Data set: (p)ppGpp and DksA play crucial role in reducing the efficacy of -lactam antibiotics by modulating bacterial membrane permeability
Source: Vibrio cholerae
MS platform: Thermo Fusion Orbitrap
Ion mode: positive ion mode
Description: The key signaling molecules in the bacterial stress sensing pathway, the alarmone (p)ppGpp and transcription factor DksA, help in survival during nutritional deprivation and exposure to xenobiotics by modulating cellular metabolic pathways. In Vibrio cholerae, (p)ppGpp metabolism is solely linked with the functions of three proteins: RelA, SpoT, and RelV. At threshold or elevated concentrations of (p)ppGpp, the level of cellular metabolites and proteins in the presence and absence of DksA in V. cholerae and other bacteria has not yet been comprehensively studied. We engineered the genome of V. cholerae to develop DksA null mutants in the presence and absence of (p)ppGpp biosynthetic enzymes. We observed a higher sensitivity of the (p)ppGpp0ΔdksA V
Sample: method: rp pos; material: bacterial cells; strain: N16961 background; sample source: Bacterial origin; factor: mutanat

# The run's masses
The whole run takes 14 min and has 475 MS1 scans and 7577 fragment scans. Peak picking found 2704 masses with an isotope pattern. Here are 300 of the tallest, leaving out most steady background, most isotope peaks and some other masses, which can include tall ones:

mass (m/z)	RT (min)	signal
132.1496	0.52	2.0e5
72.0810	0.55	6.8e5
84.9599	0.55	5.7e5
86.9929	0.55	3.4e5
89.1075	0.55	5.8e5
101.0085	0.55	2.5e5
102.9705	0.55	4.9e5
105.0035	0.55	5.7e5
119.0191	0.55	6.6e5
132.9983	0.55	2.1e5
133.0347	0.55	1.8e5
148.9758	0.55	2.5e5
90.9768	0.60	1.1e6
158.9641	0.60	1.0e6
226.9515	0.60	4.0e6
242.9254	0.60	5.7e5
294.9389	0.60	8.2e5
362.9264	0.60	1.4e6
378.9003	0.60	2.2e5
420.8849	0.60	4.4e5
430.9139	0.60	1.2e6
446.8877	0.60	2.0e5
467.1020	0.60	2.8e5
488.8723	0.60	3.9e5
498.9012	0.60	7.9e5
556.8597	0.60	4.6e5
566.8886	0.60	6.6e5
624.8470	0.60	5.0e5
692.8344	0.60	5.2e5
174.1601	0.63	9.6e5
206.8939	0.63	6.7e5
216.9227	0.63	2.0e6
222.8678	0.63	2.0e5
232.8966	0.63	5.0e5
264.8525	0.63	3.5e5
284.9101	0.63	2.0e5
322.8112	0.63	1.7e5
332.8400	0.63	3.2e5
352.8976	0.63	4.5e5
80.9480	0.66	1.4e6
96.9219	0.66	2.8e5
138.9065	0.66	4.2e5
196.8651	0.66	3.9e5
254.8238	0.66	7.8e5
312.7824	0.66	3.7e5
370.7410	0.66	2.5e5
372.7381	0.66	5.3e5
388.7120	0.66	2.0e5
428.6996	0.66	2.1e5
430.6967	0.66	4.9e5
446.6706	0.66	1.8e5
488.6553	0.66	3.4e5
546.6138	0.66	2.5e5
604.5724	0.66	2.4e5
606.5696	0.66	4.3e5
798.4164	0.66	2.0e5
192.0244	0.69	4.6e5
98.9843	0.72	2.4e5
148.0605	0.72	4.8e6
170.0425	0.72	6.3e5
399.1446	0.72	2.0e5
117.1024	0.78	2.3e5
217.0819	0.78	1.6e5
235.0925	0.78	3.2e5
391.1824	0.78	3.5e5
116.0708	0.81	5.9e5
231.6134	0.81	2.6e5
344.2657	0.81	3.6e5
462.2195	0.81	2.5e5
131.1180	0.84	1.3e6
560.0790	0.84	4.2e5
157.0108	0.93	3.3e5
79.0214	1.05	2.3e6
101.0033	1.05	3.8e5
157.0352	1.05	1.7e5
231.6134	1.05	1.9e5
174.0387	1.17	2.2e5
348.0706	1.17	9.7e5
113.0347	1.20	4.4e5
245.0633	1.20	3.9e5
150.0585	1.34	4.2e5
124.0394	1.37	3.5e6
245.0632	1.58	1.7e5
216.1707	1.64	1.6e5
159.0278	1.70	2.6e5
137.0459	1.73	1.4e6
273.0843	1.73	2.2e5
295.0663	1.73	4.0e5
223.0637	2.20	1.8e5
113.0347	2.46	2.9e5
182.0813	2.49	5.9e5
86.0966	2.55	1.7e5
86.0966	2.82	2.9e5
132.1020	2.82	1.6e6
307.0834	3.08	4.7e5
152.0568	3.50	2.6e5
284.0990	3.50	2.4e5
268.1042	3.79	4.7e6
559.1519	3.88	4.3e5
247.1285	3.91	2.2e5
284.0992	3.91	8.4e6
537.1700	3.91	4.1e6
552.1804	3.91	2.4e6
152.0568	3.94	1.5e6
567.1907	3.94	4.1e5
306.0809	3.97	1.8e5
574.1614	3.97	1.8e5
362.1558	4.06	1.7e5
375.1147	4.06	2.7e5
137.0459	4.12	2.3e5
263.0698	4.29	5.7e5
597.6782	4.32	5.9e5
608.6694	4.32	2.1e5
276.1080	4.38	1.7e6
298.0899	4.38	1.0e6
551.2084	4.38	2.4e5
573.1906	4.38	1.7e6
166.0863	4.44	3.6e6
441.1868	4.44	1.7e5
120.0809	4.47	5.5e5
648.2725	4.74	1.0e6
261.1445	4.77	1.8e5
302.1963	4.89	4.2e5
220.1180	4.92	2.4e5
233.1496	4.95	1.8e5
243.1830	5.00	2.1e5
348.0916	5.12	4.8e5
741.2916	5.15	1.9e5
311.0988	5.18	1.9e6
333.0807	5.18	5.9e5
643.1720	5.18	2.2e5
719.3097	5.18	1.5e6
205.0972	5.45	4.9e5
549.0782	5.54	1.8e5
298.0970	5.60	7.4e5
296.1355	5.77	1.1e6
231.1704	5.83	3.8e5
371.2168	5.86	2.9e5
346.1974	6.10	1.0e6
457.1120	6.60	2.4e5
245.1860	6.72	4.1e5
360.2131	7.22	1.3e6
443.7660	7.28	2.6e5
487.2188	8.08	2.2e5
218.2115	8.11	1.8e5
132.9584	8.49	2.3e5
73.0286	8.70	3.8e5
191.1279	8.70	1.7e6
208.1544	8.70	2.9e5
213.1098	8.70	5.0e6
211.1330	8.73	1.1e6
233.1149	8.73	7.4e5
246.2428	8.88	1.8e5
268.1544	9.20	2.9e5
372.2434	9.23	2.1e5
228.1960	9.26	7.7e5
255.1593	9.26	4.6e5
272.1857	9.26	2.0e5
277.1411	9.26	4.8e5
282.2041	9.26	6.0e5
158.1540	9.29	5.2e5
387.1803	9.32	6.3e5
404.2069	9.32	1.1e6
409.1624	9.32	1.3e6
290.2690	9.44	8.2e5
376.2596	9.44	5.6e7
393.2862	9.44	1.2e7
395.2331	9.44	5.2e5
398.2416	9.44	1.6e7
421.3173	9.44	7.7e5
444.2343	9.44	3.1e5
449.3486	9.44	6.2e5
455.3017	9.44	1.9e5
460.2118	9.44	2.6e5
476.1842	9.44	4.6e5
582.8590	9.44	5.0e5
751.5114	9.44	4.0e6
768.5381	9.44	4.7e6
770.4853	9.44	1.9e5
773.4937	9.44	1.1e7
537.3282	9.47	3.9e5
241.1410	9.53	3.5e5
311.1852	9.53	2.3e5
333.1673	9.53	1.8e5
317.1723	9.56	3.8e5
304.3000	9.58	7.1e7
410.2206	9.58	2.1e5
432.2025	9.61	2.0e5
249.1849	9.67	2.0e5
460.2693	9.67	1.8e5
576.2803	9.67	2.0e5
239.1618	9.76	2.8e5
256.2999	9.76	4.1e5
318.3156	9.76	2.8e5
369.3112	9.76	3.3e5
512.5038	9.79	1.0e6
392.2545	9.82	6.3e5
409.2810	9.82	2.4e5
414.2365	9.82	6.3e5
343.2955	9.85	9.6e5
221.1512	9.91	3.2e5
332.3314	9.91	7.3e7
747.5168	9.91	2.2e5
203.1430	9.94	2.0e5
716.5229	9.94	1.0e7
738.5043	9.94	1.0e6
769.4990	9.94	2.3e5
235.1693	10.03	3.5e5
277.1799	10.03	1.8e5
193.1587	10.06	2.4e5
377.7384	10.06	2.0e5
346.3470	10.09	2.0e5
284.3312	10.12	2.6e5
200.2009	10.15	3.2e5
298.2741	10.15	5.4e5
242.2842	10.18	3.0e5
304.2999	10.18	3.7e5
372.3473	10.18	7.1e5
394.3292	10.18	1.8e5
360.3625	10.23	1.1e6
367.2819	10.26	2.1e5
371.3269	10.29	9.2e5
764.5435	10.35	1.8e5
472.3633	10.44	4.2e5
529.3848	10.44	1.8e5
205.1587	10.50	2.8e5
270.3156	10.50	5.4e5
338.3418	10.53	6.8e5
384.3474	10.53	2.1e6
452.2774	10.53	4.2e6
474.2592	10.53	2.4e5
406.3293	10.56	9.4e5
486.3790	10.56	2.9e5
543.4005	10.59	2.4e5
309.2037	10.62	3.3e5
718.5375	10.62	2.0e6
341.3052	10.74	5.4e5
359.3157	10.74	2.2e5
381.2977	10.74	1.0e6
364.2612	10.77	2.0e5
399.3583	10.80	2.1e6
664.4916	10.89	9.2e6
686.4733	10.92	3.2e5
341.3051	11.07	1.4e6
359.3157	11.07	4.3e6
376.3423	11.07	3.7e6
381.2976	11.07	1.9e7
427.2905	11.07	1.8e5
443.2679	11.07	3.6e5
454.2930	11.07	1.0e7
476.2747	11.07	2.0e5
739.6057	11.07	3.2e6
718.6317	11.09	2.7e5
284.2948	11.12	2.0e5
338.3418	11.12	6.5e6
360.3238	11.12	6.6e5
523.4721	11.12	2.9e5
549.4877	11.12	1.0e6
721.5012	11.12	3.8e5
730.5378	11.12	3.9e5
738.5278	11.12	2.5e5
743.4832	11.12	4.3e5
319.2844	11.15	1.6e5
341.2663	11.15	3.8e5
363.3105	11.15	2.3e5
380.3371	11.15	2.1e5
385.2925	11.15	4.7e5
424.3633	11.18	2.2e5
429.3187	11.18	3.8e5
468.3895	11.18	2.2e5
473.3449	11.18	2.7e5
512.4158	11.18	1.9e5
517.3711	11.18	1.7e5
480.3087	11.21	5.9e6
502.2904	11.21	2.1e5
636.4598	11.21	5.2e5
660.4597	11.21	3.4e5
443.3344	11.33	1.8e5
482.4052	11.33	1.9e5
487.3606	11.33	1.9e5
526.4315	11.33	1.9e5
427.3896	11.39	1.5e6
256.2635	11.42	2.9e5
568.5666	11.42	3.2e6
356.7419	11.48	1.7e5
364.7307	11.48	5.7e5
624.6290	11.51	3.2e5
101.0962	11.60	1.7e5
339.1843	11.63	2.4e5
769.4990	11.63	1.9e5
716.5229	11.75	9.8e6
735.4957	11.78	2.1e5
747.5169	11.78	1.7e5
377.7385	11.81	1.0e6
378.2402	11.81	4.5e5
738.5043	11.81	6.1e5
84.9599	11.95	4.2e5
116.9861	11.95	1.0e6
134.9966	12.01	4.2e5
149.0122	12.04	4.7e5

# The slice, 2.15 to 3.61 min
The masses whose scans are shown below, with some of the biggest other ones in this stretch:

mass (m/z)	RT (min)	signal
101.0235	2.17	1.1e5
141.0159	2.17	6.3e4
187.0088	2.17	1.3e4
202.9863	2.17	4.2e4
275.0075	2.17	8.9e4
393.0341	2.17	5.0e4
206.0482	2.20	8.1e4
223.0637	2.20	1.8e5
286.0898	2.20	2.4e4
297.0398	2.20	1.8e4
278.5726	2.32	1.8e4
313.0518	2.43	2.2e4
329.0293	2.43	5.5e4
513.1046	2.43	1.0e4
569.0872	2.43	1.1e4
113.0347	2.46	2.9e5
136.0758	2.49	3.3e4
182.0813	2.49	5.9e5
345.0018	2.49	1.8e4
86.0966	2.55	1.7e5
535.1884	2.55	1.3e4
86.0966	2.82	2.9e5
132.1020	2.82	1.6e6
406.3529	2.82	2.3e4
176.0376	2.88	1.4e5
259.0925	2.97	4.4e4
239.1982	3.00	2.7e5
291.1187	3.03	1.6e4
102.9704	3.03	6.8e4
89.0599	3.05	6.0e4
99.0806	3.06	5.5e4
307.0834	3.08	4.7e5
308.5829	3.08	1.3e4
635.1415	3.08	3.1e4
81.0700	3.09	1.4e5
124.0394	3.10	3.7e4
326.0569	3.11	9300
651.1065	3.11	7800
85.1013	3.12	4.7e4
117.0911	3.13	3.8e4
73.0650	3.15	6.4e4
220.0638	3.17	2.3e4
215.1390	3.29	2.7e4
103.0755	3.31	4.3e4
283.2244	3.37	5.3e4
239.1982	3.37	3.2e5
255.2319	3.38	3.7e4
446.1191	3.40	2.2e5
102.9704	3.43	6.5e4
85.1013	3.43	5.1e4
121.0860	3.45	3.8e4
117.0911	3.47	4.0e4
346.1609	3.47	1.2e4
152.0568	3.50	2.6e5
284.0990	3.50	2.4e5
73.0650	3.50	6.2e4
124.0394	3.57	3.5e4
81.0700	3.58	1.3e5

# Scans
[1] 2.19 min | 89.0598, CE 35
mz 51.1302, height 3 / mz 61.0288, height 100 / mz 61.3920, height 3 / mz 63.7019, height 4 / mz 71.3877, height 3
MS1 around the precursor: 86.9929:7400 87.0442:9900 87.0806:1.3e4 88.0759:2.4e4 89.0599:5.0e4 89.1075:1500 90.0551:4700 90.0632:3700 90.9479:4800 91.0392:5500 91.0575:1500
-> The ion is C4H9O2+. A better scan would help confirm this. Estimated probability 0.98.
Structure candidates for C4H8O2 [M+H]+, most likely first:
Ethyl acetate, CCOC(C)=O: 0.36
Isopropyl formate, CC(C)OC=O: 0.03
other: 0.61
Annotated peaks:
61.0288 C2H5O2+ loss of C2H4

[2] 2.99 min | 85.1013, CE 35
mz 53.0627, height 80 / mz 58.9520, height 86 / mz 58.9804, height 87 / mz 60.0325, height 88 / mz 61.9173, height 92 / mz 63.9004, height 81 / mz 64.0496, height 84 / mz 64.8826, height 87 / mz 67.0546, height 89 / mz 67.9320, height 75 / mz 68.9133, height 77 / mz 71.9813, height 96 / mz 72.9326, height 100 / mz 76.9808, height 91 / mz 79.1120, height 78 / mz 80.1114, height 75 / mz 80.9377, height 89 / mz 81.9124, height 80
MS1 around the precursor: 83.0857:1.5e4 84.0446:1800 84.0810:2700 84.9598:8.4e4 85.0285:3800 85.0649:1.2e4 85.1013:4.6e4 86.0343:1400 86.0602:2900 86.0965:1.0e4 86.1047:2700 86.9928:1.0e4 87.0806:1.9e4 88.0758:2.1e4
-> Tentative composition C6H13+. Much of the strong signal is not assigned to this ion. The spectrum may be mixed.

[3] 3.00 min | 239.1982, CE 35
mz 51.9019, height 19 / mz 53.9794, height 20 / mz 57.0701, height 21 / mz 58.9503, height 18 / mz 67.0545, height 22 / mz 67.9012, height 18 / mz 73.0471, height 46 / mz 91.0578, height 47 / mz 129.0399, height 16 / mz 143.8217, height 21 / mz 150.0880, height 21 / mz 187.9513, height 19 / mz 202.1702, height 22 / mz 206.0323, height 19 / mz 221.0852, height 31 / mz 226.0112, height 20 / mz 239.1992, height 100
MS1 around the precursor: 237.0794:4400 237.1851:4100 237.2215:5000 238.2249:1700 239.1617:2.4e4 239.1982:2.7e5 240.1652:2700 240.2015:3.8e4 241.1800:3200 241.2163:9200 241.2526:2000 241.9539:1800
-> Reads as siloxane background ion. A better scan would help confirm this. Estimated probability 0.93.

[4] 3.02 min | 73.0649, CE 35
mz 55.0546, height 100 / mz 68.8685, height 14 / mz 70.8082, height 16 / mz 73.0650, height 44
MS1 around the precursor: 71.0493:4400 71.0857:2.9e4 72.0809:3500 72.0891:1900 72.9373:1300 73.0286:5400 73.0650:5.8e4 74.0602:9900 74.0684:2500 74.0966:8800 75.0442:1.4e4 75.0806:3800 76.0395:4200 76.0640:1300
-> Ion C4H9O+, likely [M+H]+ of C4H8O; structure open. A better scan would help confirm this. Estimated probability 0.90.
Structure candidates for C4H8O [M+H]+, most likely first:
Butanone, CCC(C)=O: 0.28
2-methylpropanal, CC(C)C=O: 0.12
Tetrahydrofuran, C1CCOC1: 0.06
3-Buten-1-ol, C=CCCO: 0.05
Cyclobutanol, OC1CCC1: 0.03
other: 0.46
Annotated peaks:
55.0546 C4H7+ loss of H2O
73.0650 C4H9O+ precursor

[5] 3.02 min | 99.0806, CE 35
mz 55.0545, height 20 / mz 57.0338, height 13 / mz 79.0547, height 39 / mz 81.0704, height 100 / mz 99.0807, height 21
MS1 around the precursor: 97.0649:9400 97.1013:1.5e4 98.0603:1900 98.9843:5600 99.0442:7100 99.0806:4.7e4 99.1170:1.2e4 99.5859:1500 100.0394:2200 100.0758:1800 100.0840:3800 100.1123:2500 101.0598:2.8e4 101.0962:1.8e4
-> Ion C6H11O+, likely [M+H]+ of C6H10O; structure open. Estimated probability 0.78.
Structure candidates for C6H10O [M+H]+, most likely first:
Cyclohexanone, O=C1CCCCC1: 0.22
3-methylcyclopentanone, CC1CCC(=O)C1: 0.08
4-hexen-3-one, CC=CC(=O)CC: 0.07
other: 0.63
Annotated peaks:
55.0545 C4H7+ loss of C2H4O
57.0338 C3H5O+ loss of C3H6
81.0704 C6H9+ loss of H2O
99.0807 C6H11O+ precursor

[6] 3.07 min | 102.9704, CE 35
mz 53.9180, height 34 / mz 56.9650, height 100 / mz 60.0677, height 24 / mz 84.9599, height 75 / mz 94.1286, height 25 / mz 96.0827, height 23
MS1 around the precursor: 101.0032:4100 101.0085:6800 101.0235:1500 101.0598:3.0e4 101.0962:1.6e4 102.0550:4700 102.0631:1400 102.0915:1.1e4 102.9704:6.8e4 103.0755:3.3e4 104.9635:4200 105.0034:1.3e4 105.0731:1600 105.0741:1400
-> Reads as inorganic or metal-containing ion. Estimated probability 0.80.

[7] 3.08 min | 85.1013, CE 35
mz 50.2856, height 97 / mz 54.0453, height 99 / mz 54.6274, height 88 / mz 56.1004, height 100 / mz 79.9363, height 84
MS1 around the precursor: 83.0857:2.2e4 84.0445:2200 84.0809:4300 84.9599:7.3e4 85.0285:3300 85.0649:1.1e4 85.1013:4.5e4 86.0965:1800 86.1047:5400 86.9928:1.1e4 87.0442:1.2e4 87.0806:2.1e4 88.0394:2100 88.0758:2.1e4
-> Tentative composition C6H13+. A better scan would help confirm this. Much of the strong signal is not assigned to this ion. The spectrum may be mixed.

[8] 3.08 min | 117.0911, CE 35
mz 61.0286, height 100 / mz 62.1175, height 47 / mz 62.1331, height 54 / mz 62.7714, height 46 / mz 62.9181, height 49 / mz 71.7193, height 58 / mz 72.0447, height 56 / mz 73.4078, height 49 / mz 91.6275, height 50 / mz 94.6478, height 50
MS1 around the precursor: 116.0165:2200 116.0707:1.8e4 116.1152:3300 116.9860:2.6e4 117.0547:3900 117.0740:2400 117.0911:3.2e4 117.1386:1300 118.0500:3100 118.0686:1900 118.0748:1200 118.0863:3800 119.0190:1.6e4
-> Ion C6H13O2+, likely [M+H]+ of C6H12O2; structure open. Much of the strong signal is not assigned to this ion. The spectrum may be mixed.

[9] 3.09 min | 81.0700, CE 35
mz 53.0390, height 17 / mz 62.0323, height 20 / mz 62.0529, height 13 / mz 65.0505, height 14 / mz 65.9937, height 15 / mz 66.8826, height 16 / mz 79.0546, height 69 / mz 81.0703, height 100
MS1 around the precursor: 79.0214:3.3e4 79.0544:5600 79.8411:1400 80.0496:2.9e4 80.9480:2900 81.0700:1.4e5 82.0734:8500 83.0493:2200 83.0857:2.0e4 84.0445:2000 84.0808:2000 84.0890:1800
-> The ion is C6H9+. A better scan would help confirm this.

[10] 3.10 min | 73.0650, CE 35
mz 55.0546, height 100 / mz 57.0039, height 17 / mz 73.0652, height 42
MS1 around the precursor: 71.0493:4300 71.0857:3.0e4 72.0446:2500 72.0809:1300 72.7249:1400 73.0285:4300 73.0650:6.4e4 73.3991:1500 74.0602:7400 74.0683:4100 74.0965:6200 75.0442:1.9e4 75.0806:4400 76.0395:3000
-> Ion C4H9O+, likely [M+H]+ of C4H8O; structure open. Estimated probability 0.86.
Structure candidates for C4H8O [M+H]+, most likely first:
2-methylpropanal, CC(C)C=O: 0.16
Butanal, CCCC=O: 0.11
Butanone, CCC(C)=O: 0.11
Cyclobutanol, OC1CCC1: 0.06
other: 0.56
Annotated peaks:
55.0546 C4H7+ loss of H2O
73.0652 C4H9O+ precursor

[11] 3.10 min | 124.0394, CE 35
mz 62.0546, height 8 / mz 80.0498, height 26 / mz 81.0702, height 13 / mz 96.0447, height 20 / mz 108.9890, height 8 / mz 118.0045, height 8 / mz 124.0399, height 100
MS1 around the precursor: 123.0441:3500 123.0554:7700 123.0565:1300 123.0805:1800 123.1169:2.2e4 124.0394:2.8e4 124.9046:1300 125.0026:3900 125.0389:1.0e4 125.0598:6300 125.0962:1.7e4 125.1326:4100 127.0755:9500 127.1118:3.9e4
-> [M+H]+ of C6H5NO2, probably nicotinic acid, O=C(O)c1cccnc1. Estimated probability 0.84. Likely class: Pyridines and derivatives. A better scan would help confirm this.
Structure candidates for C6H5NO2 [M+H]+, most likely first:
nicotinic acid, O=C(O)c1cccnc1: 0.84
other: 0.16
Annotated peaks:
80.0498 C5H6N+ loss of CO2
96.0447 C5H6NO+ loss of CO
124.0399 C6H6NO2+ precursor

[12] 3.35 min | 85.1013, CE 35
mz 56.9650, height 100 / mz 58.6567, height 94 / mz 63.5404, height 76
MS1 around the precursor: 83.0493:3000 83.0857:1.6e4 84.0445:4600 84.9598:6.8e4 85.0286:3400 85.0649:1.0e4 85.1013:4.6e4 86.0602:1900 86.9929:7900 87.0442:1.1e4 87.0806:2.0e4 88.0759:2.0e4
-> Tentative composition C6H13+. A better scan would help confirm this. Much of the strong signal is not assigned to this ion. The spectrum may be mixed.

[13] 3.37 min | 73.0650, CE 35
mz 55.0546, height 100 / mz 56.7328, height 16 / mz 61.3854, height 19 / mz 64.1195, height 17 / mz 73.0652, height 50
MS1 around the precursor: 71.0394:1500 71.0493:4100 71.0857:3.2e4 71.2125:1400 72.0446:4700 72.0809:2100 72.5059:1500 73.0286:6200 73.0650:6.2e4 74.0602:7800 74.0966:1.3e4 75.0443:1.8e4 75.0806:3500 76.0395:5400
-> The ion is C4H9O+. A better scan would help confirm this. Estimated probability 0.97.
Structure candidates for C4H8O [M+H]+, most likely first:
2-methylpropanal, CC(C)C=O: 0.13
Butanone, CCC(C)=O: 0.07
Butanal, CCCC=O: 0.03
other: 0.77
Annotated peaks:
55.0546 C4H7+ loss of H2O
73.0652 C4H9O+ precursor

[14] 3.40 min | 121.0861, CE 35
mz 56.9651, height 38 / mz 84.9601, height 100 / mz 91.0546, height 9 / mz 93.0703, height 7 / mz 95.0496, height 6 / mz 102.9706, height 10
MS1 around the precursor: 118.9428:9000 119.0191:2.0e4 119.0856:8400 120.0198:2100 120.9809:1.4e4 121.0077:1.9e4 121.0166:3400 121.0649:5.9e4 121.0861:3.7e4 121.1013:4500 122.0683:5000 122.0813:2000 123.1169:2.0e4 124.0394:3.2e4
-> Tentative composition C5H13O3+. Another ion of the same compound would help confirm this. Much of the strong signal is not assigned to this ion. The spectrum may be mixed.

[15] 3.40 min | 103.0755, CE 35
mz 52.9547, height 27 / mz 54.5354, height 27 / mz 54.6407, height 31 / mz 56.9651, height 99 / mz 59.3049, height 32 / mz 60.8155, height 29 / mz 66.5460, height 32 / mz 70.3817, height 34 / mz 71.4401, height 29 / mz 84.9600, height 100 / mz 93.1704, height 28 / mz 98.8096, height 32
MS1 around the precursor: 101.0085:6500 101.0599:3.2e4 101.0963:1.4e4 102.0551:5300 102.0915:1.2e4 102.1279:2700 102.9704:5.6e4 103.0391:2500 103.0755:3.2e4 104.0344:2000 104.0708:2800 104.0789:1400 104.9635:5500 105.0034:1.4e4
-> Ion C5H11O2+, likely [M+H]+ of C5H10O2; structure open. Much of the strong signal is not assigned to this ion. The spectrum may be mixed.

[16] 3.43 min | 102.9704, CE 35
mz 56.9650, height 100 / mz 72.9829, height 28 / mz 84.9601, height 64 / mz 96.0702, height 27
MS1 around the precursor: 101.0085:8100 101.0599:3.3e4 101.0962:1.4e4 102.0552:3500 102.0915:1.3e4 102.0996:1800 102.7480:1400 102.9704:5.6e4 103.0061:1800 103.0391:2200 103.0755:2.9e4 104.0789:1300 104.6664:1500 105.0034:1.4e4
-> Reads as inorganic or metal-containing ion. Estimated probability 0.65.

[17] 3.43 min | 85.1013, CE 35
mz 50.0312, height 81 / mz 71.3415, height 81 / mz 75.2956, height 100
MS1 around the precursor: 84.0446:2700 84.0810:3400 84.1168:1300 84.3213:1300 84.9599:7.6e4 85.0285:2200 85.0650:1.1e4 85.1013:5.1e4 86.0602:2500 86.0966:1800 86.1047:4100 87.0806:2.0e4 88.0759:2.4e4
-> Tentative composition C6H13+. A better scan would help confirm this. Much of the strong signal is not assigned to this ion. The spectrum may be mixed.

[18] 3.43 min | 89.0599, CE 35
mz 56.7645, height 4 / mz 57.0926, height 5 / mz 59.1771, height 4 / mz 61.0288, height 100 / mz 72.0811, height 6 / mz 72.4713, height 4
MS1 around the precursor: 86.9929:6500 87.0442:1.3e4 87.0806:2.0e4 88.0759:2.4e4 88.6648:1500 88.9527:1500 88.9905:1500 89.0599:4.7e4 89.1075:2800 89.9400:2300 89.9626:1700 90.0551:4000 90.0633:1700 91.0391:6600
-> [M+H]+ of C4H8O2; a weak lead is Ethyl acetate, CCOC(C)=O or something close to it. Estimated probability 0.51.
Structure candidates for C4H8O2 [M+H]+, most likely first:
Ethyl acetate, CCOC(C)=O: 0.48
other: 0.52
Annotated peaks:
61.0288 C2H5O2+ loss of C2H4

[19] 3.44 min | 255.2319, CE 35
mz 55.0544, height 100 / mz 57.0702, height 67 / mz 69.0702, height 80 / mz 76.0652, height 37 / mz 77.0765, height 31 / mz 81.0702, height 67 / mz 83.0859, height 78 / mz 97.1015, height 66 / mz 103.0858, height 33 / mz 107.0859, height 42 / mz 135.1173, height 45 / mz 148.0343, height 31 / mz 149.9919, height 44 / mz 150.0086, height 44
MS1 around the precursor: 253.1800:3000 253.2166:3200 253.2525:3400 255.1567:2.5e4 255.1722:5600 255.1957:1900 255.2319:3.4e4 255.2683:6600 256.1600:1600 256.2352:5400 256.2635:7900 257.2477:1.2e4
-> Ion C16H31O2+, likely [M+H]+ of C16H30O2; structure open. Estimated probability 0.81. The spectrum may be mixed.
Annotated peaks:
55.0544 C4H7+
57.0702 C4H9+
69.0702 C5H9+
81.0702 C6H9+
83.0859 C6H11+
97.1015 C7H13+
107.0859 C8H11+
135.1173 C10H15+

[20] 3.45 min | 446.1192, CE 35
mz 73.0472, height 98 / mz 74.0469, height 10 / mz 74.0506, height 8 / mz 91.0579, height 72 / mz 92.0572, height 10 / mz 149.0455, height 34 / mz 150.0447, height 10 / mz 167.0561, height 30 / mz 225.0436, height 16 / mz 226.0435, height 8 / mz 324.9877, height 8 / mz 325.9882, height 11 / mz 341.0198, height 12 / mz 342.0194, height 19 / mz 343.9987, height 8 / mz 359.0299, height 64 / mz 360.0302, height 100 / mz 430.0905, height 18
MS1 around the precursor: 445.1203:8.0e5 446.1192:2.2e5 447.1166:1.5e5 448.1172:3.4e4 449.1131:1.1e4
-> Reads as siloxane background ion. Estimated probability 0.95.

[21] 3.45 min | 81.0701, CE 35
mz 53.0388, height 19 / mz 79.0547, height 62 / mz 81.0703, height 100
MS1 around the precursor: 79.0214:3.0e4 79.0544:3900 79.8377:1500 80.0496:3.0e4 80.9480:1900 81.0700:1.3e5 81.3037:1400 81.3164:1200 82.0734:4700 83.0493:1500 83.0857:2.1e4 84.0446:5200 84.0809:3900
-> The ion is C6H9+.

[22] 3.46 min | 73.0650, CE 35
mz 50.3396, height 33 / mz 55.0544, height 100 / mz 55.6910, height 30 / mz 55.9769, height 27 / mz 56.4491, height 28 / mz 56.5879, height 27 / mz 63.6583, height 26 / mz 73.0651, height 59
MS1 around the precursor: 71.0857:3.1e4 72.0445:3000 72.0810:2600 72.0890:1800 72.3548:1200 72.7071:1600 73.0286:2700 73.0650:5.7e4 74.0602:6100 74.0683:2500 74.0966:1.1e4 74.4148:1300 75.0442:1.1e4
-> Ion C4H9O+, likely [M+H]+ of C4H8O; structure open.

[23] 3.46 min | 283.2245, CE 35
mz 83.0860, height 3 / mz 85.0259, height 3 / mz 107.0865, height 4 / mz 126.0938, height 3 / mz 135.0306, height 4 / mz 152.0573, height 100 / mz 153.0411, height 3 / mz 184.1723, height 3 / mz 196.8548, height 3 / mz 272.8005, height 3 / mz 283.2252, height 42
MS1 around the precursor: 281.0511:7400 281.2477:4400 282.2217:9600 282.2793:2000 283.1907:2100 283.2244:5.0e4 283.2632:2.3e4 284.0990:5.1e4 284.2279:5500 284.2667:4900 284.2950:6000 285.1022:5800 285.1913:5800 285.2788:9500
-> The ion is C15H32NaO3+. Another ion of the same compound would help confirm this. Much of the strong signal is not assigned to this ion.

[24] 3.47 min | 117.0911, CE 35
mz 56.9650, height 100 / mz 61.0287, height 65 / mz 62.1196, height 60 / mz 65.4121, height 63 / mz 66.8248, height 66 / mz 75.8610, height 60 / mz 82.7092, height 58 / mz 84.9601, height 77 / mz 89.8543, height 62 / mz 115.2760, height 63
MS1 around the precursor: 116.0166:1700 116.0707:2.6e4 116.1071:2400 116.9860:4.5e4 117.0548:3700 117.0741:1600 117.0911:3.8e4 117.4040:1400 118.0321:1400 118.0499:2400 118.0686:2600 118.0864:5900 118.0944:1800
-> Ion C6H13O2+, likely [M+H]+ of C6H12O2; structure open. Much of the strong signal is not assigned to this ion. The spectrum may be mixed.

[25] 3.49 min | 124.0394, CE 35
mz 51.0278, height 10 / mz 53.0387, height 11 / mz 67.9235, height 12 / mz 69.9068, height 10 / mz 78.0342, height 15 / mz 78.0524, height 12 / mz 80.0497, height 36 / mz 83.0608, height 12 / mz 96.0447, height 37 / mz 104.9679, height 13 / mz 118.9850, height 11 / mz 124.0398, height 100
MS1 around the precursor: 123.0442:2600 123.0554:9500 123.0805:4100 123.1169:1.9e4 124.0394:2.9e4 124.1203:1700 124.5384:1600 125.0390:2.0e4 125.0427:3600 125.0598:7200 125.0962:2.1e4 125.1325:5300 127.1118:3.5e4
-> Tentatively nicotinic acid, O=C(O)c1cccnc1 (C6H5NO2, [M+H]+). Estimated probability 0.56. Likely class: Pyridines and derivatives.
Structure candidates for C6H5NO2 [M+H]+, most likely first:
nicotinic acid, O=C(O)c1cccnc1: 0.56
Isonicotinic acid, O=C(O)c1ccncc1: 0.19
3,4-didehydro-1,2-dihydropyridine-6-carboxylic acid, O=C(O)C1=CC#CCN1: 0.04
other: 0.21
Annotated peaks:
53.0387 C4H5+ loss of C2HNO2
78.0342 C5H4N+ loss of CH2O2
80.0497 C5H6N+ loss of CO2
96.0447 C5H6NO+ loss of CO
124.0398 C6H6NO2+ precursor

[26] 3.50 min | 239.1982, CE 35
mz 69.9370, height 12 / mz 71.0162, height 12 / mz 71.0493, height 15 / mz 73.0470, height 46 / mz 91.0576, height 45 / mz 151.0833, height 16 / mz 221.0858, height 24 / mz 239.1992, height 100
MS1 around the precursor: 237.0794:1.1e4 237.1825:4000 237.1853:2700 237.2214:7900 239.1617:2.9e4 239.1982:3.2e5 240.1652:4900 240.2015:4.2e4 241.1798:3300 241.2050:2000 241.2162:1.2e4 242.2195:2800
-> Reads as siloxane background ion. Estimated probability 0.95.

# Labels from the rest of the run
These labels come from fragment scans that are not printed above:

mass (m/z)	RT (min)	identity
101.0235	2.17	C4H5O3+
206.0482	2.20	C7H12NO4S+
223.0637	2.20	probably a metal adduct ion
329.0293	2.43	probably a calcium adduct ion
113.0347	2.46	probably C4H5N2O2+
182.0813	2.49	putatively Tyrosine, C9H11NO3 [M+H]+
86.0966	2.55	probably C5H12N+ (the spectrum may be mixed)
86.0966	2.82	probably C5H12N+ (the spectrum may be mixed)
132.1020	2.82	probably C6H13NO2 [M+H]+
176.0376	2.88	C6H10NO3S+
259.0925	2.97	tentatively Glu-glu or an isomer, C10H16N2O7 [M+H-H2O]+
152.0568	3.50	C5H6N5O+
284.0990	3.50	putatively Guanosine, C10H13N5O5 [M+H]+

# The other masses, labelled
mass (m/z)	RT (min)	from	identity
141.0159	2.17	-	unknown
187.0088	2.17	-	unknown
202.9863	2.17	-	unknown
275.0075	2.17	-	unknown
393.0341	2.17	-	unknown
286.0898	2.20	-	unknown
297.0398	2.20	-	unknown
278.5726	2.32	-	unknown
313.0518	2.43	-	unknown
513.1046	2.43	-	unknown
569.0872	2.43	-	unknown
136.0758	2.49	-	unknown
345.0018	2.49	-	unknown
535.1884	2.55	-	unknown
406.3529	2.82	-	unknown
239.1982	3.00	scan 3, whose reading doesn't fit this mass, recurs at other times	unknown (perhaps background, or a peak's tail)
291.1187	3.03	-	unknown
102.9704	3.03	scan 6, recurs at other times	probably an inorganic or metal-containing ion (perhaps background, or a peak's tail)
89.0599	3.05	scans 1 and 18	tentatively Ethyl acetate or an isomer, C4H8O2 [M+H]+, usually a lab contaminant
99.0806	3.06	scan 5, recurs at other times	probably C6H10O [M+H]+ (perhaps background, or a peak's tail)
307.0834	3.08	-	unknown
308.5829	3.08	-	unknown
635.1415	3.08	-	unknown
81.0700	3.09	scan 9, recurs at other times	probably C6H9+ (perhaps background, or a peak's tail)
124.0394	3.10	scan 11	likely nicotinic acid, C6H5NO2 [M+H]+
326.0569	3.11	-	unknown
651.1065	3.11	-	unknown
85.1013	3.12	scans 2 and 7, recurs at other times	tentatively C6H13+ (the spectrum may be mixed) (perhaps background, or a peak's tail)
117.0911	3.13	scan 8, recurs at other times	probably C6H12O2 [M+H]+ (the spectrum may be mixed) (perhaps background, or a peak's tail)
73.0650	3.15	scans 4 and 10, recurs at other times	probably C4H8O [M+H]+ (perhaps background, or a peak's tail)
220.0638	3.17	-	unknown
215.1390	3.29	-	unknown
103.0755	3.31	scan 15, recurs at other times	probably C5H10O2 [M+H]+ (the spectrum may be mixed) (perhaps background, or a peak's tail)
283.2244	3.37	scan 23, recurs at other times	probably C15H32NaO3+ (the spectrum may be mixed) (perhaps background, or a peak's tail)
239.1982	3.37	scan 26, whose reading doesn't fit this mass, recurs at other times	unknown (perhaps background, or a peak's tail)
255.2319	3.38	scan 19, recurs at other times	probably C16H30O2 [M+H]+ (the spectrum may be mixed) (perhaps background, or a peak's tail)
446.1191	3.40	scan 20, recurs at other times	probably a siloxane background ion (perhaps background, or a peak's tail)
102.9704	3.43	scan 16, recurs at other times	probably an inorganic or metal-containing ion (perhaps background, or a peak's tail)
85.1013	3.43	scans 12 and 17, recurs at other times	tentatively C6H13+ (the spectrum may be mixed) (perhaps background, or a peak's tail)
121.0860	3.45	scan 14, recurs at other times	tentatively C5H13O3+ (the spectrum may be mixed) (perhaps background, or a peak's tail)
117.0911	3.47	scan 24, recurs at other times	probably C6H12O2 [M+H]+ (the spectrum may be mixed) (perhaps background, or a peak's tail)
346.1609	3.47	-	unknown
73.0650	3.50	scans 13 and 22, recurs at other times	probably C4H8O [M+H]+ (perhaps background, or a peak's tail)
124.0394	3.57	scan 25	tentatively nicotinic acid, C6H5NO2 [M+H]+
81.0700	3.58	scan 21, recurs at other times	probably C6H9+ (perhaps background, or a peak's tail)